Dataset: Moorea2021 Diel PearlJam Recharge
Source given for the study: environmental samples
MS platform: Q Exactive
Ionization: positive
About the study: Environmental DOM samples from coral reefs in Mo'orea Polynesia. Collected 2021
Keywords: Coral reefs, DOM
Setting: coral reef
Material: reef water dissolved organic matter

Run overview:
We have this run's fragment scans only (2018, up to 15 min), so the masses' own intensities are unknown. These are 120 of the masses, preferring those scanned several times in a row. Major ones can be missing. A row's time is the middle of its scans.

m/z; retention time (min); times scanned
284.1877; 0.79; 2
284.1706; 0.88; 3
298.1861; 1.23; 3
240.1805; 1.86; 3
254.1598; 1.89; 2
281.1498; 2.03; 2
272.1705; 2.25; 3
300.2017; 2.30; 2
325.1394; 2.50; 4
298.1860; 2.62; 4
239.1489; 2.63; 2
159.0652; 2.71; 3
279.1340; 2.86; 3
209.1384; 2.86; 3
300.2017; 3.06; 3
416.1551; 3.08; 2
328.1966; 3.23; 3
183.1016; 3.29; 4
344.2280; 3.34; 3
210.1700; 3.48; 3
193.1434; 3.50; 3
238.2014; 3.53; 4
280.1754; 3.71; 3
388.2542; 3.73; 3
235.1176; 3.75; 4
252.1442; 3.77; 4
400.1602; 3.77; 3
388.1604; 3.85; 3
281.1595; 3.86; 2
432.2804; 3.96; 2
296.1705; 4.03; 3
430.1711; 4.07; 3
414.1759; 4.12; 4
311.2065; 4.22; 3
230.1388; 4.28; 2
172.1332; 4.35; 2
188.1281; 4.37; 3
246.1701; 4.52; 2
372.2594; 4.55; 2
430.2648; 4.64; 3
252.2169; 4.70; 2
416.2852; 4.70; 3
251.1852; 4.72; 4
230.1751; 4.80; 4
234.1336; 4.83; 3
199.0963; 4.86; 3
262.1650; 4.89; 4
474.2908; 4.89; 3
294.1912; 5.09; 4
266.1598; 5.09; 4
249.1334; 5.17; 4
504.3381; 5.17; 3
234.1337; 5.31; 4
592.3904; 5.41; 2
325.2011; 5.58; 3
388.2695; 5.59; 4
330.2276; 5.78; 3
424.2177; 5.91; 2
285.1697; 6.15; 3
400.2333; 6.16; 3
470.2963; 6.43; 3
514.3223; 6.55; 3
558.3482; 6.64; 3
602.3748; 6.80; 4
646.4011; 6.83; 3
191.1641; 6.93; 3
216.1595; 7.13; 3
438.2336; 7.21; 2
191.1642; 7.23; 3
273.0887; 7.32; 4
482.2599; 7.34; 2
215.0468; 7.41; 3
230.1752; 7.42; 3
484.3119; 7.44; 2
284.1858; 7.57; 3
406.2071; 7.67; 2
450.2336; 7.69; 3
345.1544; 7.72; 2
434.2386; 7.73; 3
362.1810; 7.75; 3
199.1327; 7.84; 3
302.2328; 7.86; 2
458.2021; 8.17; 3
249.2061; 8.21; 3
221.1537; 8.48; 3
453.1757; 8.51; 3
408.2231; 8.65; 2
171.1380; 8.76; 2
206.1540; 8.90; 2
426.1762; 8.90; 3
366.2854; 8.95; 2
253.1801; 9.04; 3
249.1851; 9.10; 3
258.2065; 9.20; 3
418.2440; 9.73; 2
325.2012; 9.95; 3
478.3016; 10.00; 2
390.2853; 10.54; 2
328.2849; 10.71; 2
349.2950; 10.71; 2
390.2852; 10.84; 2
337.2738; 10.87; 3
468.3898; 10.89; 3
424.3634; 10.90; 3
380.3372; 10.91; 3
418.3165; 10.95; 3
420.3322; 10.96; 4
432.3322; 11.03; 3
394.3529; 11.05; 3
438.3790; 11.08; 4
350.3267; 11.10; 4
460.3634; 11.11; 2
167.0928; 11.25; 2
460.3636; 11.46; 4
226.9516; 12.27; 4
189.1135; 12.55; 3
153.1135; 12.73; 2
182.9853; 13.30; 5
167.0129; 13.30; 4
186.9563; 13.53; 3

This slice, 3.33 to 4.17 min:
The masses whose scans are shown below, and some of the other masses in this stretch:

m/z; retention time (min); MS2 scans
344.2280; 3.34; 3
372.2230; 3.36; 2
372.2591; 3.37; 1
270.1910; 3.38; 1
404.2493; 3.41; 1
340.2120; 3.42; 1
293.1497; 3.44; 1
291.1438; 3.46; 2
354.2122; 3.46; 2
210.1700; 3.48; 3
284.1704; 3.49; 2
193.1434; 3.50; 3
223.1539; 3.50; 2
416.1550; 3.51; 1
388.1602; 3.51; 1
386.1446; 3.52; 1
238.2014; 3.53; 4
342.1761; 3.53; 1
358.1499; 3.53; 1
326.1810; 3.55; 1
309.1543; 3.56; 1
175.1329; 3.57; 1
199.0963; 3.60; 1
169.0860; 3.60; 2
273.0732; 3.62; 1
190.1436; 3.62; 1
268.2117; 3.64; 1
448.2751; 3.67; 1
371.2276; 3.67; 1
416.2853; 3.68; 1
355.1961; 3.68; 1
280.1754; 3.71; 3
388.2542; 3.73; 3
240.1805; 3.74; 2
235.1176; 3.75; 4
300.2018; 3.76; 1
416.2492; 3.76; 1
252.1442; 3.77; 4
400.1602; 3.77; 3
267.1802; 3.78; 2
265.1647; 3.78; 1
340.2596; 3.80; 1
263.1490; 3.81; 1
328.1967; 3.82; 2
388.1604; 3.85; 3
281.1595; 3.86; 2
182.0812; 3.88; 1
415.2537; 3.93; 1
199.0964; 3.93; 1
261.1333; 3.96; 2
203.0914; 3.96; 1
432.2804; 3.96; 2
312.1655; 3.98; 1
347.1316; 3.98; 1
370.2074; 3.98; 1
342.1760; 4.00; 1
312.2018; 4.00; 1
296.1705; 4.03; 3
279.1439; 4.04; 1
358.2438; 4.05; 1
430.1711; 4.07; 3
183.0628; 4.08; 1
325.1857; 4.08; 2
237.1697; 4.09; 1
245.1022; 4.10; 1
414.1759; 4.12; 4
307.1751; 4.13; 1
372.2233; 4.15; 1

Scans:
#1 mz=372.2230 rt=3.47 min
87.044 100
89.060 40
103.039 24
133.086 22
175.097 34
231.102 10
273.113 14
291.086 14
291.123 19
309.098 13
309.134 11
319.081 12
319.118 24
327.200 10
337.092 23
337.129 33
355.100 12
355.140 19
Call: Likely formula C15H30O9 ([M+NH4]+, ion C15H34NO9+). Class: Carboxylic acids and derivatives. This scan alone may not settle the call.
Annotated peaks: 87.044 C4H7O2+; 89.060 C4H9O2+; 103.039 C4H7O3+; 133.086 C6H13O3+; 175.097 C8H15O4+

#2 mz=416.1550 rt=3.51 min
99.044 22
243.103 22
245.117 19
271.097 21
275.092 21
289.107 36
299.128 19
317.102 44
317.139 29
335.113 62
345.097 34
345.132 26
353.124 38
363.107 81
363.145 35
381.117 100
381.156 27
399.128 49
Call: Likely formula C18H22O10 ([M+NH4]+, ion C18H26NO10+).
Annotated peaks: 99.044 C5H7O2+; 245.117 C15H17O3+; 271.097 C16H15O4+; 275.092 C15H15O5+; 289.107 C16H17O5+; 317.102 C17H17O6+; 335.113 C17H19O7+; 345.097 C18H17O7+; 353.124 C17H21O8+; 363.107 C18H19O8+; 399.128 C18H23O10+

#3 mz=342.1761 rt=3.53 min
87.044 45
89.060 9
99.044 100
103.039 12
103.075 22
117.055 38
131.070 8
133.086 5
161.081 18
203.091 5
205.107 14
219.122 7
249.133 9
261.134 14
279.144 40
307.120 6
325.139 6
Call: Likely formula C13H24O9 ([M+NH4]+, ion C13H28NO9+).
Annotated peaks: 87.044 C4H7O2+; 89.060 C4H9O2+; 99.044 C5H7O2+; 103.039 C4H7O3+; 103.075 C5H11O2+; 117.055 C5H9O3+; 131.070 C6H11O3+; 133.086 C6H13O3+; 161.081 C7H13O4+; 205.107 C9H17O5+; 219.122 C10H19O5+; 249.133 C11H21O6+; 261.134 C12H21O6+; 279.144 C12H23O7+

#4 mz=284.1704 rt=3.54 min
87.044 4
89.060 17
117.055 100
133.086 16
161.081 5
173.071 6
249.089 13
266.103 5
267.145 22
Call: Tentatively COC(=O)COCCOCCOCCOCCO (C11H22O7, [M+NH4]+).
Chance of each structure for C11H22O7 [M+NH4]+: COC(=O)COCCOCCOCCOCCO (0.67); not listed (0.33)
Annotated peaks: 87.044 C4H7O2+; 89.060 C4H9O2+; 117.055 C5H9O3+; 133.086 C6H13O3+; 267.145 C11H23O7+

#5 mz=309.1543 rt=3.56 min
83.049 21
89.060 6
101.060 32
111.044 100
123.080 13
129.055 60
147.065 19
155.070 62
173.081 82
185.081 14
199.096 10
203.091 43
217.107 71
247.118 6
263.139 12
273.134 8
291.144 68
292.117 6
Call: Tentatively O=C(CCCCC(=O)OCC(O)CO)OCCOCCO or a related isomer (C13H24O8, [M+H]+).
Chance of each structure for C13H24O8 [M+H]+: O=C(CCCCC(=O)OCC(O)CO)OCCOCCO (0.27); not listed (0.73)
Annotated peaks: 83.049 C5H7O+; 89.060 C4H9O2+; 101.060 C5H9O2+; 111.044 C6H7O2+; 123.080 C8H11O+; 129.055 C6H9O3+; 147.065 C6H11O4+; 155.070 C8H11O3+; 173.081 C8H13O4+; 199.096 C10H15O4+; 203.091 C9H15O5+; 217.107 C10H17O5+; 247.118 C11H19O6+; 273.134 C13H21O6+; 291.144 C13H23O7+

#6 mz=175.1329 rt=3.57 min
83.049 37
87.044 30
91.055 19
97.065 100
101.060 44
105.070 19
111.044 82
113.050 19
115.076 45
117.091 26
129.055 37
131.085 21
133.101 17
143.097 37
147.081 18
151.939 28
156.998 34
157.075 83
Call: Likely formula C9H18O3 ([M+H]+, ion C9H19O3+).

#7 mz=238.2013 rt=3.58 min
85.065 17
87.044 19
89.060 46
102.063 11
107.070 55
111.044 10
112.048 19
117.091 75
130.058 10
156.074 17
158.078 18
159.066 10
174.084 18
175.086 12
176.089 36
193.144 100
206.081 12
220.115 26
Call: Likely formula C11H24O4 ([M+NH4]+, ion C11H28NO4+).
Annotated peaks: 85.065 C5H9O+; 87.044 C4H7O2+; 89.060 C4H9O2+; 107.070 C4H11O3+; 117.091 C6H13O2+; 193.144 C9H21O4+

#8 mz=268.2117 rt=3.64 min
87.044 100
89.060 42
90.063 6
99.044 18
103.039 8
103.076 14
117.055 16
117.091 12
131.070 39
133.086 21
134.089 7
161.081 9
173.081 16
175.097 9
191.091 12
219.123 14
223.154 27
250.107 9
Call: Likely formula C12H26O5 ([M+NH4]+, ion C12H30NO5+).
Annotated peaks: 87.044 C4H7O2+; 89.060 C4H9O2+; 99.044 C5H7O2+; 103.039 C4H7O3+; 103.076 C5H11O2+; 117.055 C5H9O3+; 117.091 C6H13O2+; 131.070 C6H11O3+; 133.086 C6H13O3+; 223.154 C10H23O5+

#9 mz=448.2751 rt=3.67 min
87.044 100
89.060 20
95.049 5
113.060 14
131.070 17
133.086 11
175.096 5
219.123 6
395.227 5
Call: Ion formula probably C18H42NO11+.
Annotated peaks: 87.044 C4H7O2+; 89.060 C4H9O2+; 95.049 C6H7O+; 113.060 C6H9O2+; 131.070 C6H11O3+; 133.086 C6H13O3+; 175.096 C8H15O4+; 219.123 C10H19O5+; 395.227 C18H35O9+

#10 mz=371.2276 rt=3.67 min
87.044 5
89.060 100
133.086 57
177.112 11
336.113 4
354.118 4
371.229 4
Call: Tentatively Octaethylene glycol, OCCOCCOCCOCCOCCOCCOCCOCCO (C16H34O9, [M+H]+).
Chance of each structure for C16H34O9 [M+H]+: Octaethylene glycol, OCCOCCOCCOCCOCCOCCOCCOCCO (0.65); not listed (0.35)
Annotated peaks: 87.044 C4H7O2+; 89.060 C4H9O2+; 133.086 C6H13O3+; 177.112 C8H17O4+; 371.229 precursor

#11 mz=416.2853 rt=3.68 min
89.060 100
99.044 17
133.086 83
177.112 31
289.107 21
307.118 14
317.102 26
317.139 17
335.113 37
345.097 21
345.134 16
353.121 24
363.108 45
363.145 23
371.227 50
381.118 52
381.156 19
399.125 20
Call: Likely formula C18H38O9 ([M+NH4]+, ion C18H42NO9+). Much of the strong signal is not assigned to this ion.

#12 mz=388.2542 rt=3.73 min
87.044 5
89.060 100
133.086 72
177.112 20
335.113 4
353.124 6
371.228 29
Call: Elutes with scan 10, and together they fit one molecule, C16H34O9, as [M+H]+ there and [M+NH4]+ here. Likely Octaethylene glycol, OCCOCCOCCOCCOCCOCCOCCOCCO (C16H34O9, [M+NH4]+). Class: Organooxygen compounds.
Chance of each structure for C16H34O9 [M+NH4]+: Octaethylene glycol, OCCOCCOCCOCCOCCOCCOCCOCCO (0.90); not listed (0.10)
Annotated peaks: 87.044 C4H7O2+; 89.060 C4H9O2+ (piece *CCOCCO); 133.086 C6H13O3+ (piece *CCOCCOCCO); 177.112 C8H17O4+ (piece *CCOCCOCCOCCO); 371.228 C16H35O9+

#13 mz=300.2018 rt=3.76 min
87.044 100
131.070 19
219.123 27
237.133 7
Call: Tentatively Hexaethylene glycol, OCCOCCOCCOCCOCCOCCO or a related isomer (C12H26O7, [M+NH4]+).
Chance of each structure for C12H26O7 [M+NH4]+: Hexaethylene glycol, OCCOCCOCCOCCOCCOCCO (0.30); not listed (0.70)
Annotated peaks: 87.044 C4H7O2+; 131.070 C6H11O3+; 219.123 C10H19O5+; 237.133 C10H21O6+

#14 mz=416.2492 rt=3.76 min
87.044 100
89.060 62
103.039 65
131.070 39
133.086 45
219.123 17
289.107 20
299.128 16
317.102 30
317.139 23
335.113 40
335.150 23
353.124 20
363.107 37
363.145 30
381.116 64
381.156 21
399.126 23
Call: Likely formula C17H34O10 ([M+NH4]+, ion C17H38NO10+). Much of the strong signal is not assigned to this ion.

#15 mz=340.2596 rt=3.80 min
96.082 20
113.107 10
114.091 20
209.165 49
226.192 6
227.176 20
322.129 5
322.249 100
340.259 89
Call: Likely O=C1CCCCCNC(=O)CCCCCNC(=O)CCCCCN1 (C18H33N3O3, [M+H]+).
Chance of each structure for C18H33N3O3 [M+H]+: O=C1CCCCCNC(=O)CCCCCNC(=O)CCCCCN1 (0.72); not listed (0.28)
Annotated peaks: 113.107 C6H13N2+; 114.091 C6H12NO+; 209.165 C12H21N2O+; 226.192 C12H24N3O+; 227.176 C12H23N2O2+; 322.249 C18H32N3O2+; 340.259 precursor

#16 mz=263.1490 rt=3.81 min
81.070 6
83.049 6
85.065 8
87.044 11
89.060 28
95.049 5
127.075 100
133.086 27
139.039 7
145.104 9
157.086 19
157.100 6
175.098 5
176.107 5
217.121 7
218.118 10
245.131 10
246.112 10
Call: Fragments with one fitting formula: 157.086 C8H13O3+, 133.086 C6H13O3+, 127.075 C7H11O2+, 89.060 C4H9O2+, 87.044 C4H7O2+, 85.065 C5H9O+, 83.049 C5H7O+, 81.070 C6H9+. Candidate ion formulas, none certain: C12H23O6+ 0.30.

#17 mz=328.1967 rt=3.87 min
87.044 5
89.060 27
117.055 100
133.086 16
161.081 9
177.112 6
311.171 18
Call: Likely COC(=O)COCCOCCOCCOCCOCCO (C13H26O8, [M+NH4]+). Class: Carboxylic acids and derivatives.
Chance of each structure for C13H26O8 [M+NH4]+: COC(=O)COCCOCCOCCOCCOCCO (0.73); not listed (0.27)
Annotated peaks: 87.044 C4H7O2+; 89.060 C4H9O2+ (piece *CCOCCO); 117.055 C5H9O3+; 133.086 C6H13O3+ (piece *CCOCCOCCO); 161.081 C7H13O4+; 177.112 C8H17O4+ (piece *CCOCCOCCOCCO); 311.171 C13H27O8+

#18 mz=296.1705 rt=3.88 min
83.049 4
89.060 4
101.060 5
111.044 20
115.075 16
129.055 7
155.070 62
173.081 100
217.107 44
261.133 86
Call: Composition C12H26NO7+; not identified further.
Annotated peaks: 83.049 C5H7O+; 89.060 C4H9O2+; 101.060 C5H9O2+; 111.044 C6H7O2+; 115.075 C6H11O2+; 129.055 C6H9O3+; 155.070 C8H11O3+; 217.107 C10H17O5+; 261.133 C12H21O6+

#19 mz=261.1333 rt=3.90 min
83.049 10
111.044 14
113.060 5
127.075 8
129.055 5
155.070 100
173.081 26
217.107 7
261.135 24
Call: Probably not a sample metabolite as such: magnesium adduct ion, MgC12H19N3O2+.

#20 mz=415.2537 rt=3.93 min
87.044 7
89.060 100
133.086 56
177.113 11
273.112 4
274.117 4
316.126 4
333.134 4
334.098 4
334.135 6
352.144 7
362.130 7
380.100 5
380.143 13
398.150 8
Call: Likely Nonaethylene glycol, OCCOCCOCCOCCOCCOCCOCCOCCOCCO (C18H38O10, [M+H]+). This scan alone may not settle the call.
Chance of each structure for C18H38O10 [M+H]+: Nonaethylene glycol, OCCOCCOCCOCCOCCOCCOCCOCCOCCO (0.77); OCCOCCOCCOCCOCCOCC(O)CCC(CO)(CO)CO (0.03); not listed (0.20)
Annotated peaks: 87.044 C4H7O2+; 89.060 C4H9O2+ (piece *CCOCCO); 133.086 C6H13O3+ (piece *CCOCCOCCO); 177.113 C8H17O4+ (piece *CCOCCOCCOCCO)

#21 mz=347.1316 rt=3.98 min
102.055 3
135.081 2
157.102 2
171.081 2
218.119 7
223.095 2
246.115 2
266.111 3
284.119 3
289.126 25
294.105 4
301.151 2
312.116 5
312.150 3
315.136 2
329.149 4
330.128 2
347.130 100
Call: Composition C13H24NaO9+; not identified further. This ion alone may not settle the call.

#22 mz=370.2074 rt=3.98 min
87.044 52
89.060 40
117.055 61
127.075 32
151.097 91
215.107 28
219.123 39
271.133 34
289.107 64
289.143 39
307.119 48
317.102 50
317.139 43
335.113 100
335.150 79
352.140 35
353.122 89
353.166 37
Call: Ion formula probably C15H32NO9+. The call may need more than this one scan. Much of the strong signal is not assigned to this ion.

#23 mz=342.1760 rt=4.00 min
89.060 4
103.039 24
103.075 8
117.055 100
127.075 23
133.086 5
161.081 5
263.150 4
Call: Tentatively COC(=O)COCCOCCOCCOCCOCC(=O)O (C13H24O9, [M+NH4]+). Class: Carboxylic acids and derivatives.
Chance of each structure for C13H24O9 [M+NH4]+: COC(=O)COCCOCCOCCOCCOCC(=O)O (0.57); not listed (0.43)
Annotated peaks: 89.060 C4H9O2+; 103.039 C4H7O3+; 103.075 C5H11O2+; 117.055 C5H9O3+; 127.075 C7H11O2+; 133.086 C6H13O3+; 161.081 C7H13O4+; 263.150 C12H23O6+

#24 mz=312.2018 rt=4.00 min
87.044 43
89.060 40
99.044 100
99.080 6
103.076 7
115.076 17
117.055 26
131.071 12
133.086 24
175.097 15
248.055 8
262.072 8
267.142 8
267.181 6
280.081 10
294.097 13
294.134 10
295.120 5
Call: Ion formula probably C13H30NO7+.
Annotated peaks: 87.044 C4H7O2+; 89.060 C4H9O2+; 99.044 C5H7O2+; 99.080 C6H11O+; 103.076 C5H11O2+; 115.076 C6H11O2+; 117.055 C5H9O3+; 131.071 C6H11O3+; 133.086 C6H13O3+; 267.181 C12H27O6+

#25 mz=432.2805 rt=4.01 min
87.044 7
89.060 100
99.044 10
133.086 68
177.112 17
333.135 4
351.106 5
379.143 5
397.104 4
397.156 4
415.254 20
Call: Elutes with scan 20, and together they fit one molecule, C18H38O10, as [M+H]+ there and [M+NH4]+ here. Likely Nonaethylene glycol, OCCOCCOCCOCCOCCOCCOCCOCCOCCO (C18H38O10, [M+NH4]+). Class: Organooxygen compounds.
Chance of each structure for C18H38O10 [M+NH4]+: Nonaethylene glycol, OCCOCCOCCOCCOCCOCCOCCOCCOCCO (0.85); not listed (0.15)
Annotated peaks: 87.044 C4H7O2+; 89.060 C4H9O2+ (piece *CCOCCO); 99.044 C5H7O2+; 133.086 C6H13O3+ (piece *CCOCCOCCO); 177.112 C8H17O4+ (piece *CCOCCOCCOCCO); 415.254 C18H39O10+

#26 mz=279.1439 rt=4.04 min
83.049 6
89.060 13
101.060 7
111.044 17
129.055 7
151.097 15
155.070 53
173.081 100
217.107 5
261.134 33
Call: Tentatively O=C(CCCCC(=O)OCCOCCO)OCCO or a related isomer (C12H22O7, [M+H]+). Class: Fatty Acyls.
Chance of each structure for C12H22O7 [M+H]+: O=C(CCCCC(=O)OCCOCCO)OCCO (0.27); 6-[2-[2-(2-hydroxyethoxy)ethoxy]ethoxy]-6-oxohexanoic acid, O=C(O)CCCCC(=O)OCCOCCOCCO (0.03); not listed (0.70)
Annotated peaks: 83.049 C5H7O+; 89.060 C4H9O2+; 101.060 C5H9O2+; 111.044 C6H7O2+; 129.055 C6H9O3+; 151.097 C6H15O4+; 173.081 C8H13O4+; 217.107 C10H17O5+; 261.134 C12H21O6+

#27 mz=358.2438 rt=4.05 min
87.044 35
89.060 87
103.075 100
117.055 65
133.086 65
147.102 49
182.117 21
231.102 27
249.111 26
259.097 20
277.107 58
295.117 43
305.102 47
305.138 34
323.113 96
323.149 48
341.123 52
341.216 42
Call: Composition C15H36NO8+; not identified further. Much of the strong signal is not assigned to this ion.

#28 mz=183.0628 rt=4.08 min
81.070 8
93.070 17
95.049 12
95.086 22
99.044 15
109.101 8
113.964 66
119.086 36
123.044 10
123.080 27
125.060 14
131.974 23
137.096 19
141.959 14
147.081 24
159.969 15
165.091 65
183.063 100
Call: Ion formula probably C7H12NaO4+. This scan alone may not settle the call. Much of the strong signal is not assigned to this ion.

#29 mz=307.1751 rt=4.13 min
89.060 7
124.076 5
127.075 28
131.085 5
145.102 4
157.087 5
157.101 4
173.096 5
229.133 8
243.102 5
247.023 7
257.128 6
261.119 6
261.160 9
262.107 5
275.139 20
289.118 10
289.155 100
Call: Fragments with one fitting formula: 127.075 C7H11O2+, 124.076 C7H10NO+, 89.060 C4H9O2+.

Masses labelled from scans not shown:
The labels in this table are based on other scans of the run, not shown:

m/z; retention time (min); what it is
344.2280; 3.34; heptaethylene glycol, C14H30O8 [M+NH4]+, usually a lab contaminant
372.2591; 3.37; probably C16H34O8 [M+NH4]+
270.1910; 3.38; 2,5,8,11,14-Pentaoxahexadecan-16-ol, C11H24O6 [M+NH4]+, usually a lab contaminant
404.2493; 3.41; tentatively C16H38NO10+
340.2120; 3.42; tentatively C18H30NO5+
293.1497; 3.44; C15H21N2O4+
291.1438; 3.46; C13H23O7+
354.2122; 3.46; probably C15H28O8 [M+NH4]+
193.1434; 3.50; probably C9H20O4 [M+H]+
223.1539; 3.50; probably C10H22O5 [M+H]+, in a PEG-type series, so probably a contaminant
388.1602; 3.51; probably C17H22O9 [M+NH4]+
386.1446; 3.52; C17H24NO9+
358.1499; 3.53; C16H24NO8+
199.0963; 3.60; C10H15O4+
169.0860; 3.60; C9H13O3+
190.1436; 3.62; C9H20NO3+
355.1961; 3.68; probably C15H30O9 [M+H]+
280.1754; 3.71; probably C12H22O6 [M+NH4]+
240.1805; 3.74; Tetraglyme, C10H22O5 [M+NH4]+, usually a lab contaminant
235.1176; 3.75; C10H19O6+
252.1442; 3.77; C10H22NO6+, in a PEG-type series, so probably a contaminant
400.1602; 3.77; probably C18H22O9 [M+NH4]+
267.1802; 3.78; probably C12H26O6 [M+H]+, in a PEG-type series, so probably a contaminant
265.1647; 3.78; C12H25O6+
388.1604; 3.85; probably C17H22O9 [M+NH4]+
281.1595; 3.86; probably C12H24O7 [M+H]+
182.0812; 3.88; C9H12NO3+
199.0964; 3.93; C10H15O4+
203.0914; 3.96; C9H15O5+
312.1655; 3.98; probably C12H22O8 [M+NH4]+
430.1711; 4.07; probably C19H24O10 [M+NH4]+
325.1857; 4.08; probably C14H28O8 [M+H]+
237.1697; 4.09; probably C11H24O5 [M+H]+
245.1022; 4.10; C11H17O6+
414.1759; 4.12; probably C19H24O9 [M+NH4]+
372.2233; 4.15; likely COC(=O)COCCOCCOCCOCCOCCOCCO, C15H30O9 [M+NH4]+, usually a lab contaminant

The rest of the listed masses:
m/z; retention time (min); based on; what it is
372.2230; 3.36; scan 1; probably C15H30O9 [M+NH4]+, in a PEG-type series, so probably a contaminant
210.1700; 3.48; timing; probably [M+NH4]+ of the molecule that gives 193.1434 (C9H20O4)
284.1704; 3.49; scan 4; tentatively COC(=O)COCCOCCOCCOCCO, C11H22O7 [M+NH4]+, usually a lab contaminant
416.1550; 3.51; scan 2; probably C18H22O10 [M+NH4]+
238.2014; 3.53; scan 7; probably C11H24O4 [M+NH4]+
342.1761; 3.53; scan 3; probably C13H24O9 [M+NH4]+
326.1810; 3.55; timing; probably [M+NH4]+ of the molecule that gives 309.1543 (tentatively O=C(CCCCC(=O)OCC(O)CO)OCCOCCO or an isomer), usually a lab contaminant
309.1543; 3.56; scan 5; tentatively O=C(CCCCC(=O)OCC(O)CO)OCCOCCO or an isomer, C13H24O8 [M+H]+, usually a lab contaminant
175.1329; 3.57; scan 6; probably C9H18O3 [M+H]+
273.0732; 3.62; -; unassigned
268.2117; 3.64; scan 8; probably C12H26O5 [M+NH4]+
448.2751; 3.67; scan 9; tentatively C18H42NO11+
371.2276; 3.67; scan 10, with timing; probably [M+H]+ of the molecule that gives 388.2542 (likely Octaethylene glycol), usually a lab contaminant
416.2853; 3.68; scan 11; probably C18H38O9 [M+NH4]+ (the spectrum may be mixed)
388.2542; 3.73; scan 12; likely Octaethylene glycol, C16H34O9 [M+NH4]+, usually a lab contaminant
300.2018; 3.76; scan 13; tentatively Hexaethylene glycol or an isomer, C12H26O7 [M+NH4]+, usually a lab contaminant
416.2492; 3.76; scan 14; probably C17H34O10 [M+NH4]+ (the spectrum may be mixed), in a PEG-type series, so probably a contaminant
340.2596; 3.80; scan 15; likely O=C1CCCCCNC(=O)CCCCCNC(=O)CCCCCN1, C18H33N3O3 [M+H]+, usually a lab contaminant
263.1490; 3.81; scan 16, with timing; probably [M+H-H2O]+ of the molecule that gives 281.1595 (C12H24O7)
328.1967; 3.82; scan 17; likely COC(=O)COCCOCCOCCOCCOCCO, C13H26O8 [M+NH4]+, usually a lab contaminant
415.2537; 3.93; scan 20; likely Nonaethylene glycol, C18H38O10 [M+H]+, usually a lab contaminant
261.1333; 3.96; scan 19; probably a magnesium adduct ion
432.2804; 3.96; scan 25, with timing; probably [M+NH4]+ of the molecule that gives 415.2537 (likely Nonaethylene glycol), usually a lab contaminant
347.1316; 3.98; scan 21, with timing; probably [M+Na]+ of the molecule that gives 342.1760 (tentatively COC(=O)COCCOCCOCCOCCOCC(=O)O), usually a lab contaminant
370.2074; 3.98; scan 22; tentatively C15H32NO9+ (the spectrum may be mixed)
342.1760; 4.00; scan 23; tentatively COC(=O)COCCOCCOCCOCCOCC(=O)O, C13H24O9 [M+NH4]+, usually a lab contaminant
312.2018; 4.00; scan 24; tentatively C13H30NO7+
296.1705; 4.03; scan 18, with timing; probably [M+NH4]+ of the molecule that gives 279.1439 (tentatively O=C(CCCCC(=O)OCCOCCO)OCCO or an isomer), usually a lab contaminant
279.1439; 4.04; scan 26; tentatively O=C(CCCCC(=O)OCCOCCO)OCCO or an isomer, C12H22O7 [M+H]+, usually a lab contaminant
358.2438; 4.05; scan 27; probably C15H36NO8+ (the spectrum may be mixed)
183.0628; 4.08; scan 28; tentatively C7H12NaO4+ (the spectrum may be mixed)
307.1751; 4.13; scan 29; unassigned

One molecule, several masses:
- At 3.50 min, 2 masses probably come from one molecule, C9H20O4: 193.1434 [M+H]+ and 210.1700 [M+NH4]+.
- At 3.56 min, 2 masses probably come from one molecule, tentatively O=C(CCCCC(=O)OCC(O)CO)OCCOCCO or an isomer (C13H24O8), usually a lab contaminant: 309.1543 [M+H]+ and 326.1810 [M+NH4]+.
- At 3.73 min, 2 masses probably come from one molecule, likely Octaethylene glycol (C16H34O9), usually a lab contaminant: 388.2542 [M+NH4]+ and 371.2276 [M+H]+.
- At 3.86 min, 2 masses probably come from one molecule, C12H24O7: 281.1595 [M+H]+ and 263.1490 [M+H-H2O]+.
- At 3.93 min, 2 masses probably come from one molecule, likely Nonaethylene glycol (C18H38O10), usually a lab contaminant: 415.2537 [M+H]+ and 432.2804 [M+NH4]+.
- At 4.00 min, 2 masses probably come from one molecule, tentatively COC(=O)COCCOCCOCCOCCOCC(=O)O (C13H24O9), usually a lab contaminant: 342.1760 [M+NH4]+ and 347.1316 [M+Na]+.
- At 4.04 min, 2 masses probably come from one molecule, tentatively O=C(CCCCC(=O)OCCOCCO)OCCO or an isomer (C12H22O7), usually a lab contaminant: 279.1439 [M+H]+ and 296.1705 [M+NH4]+.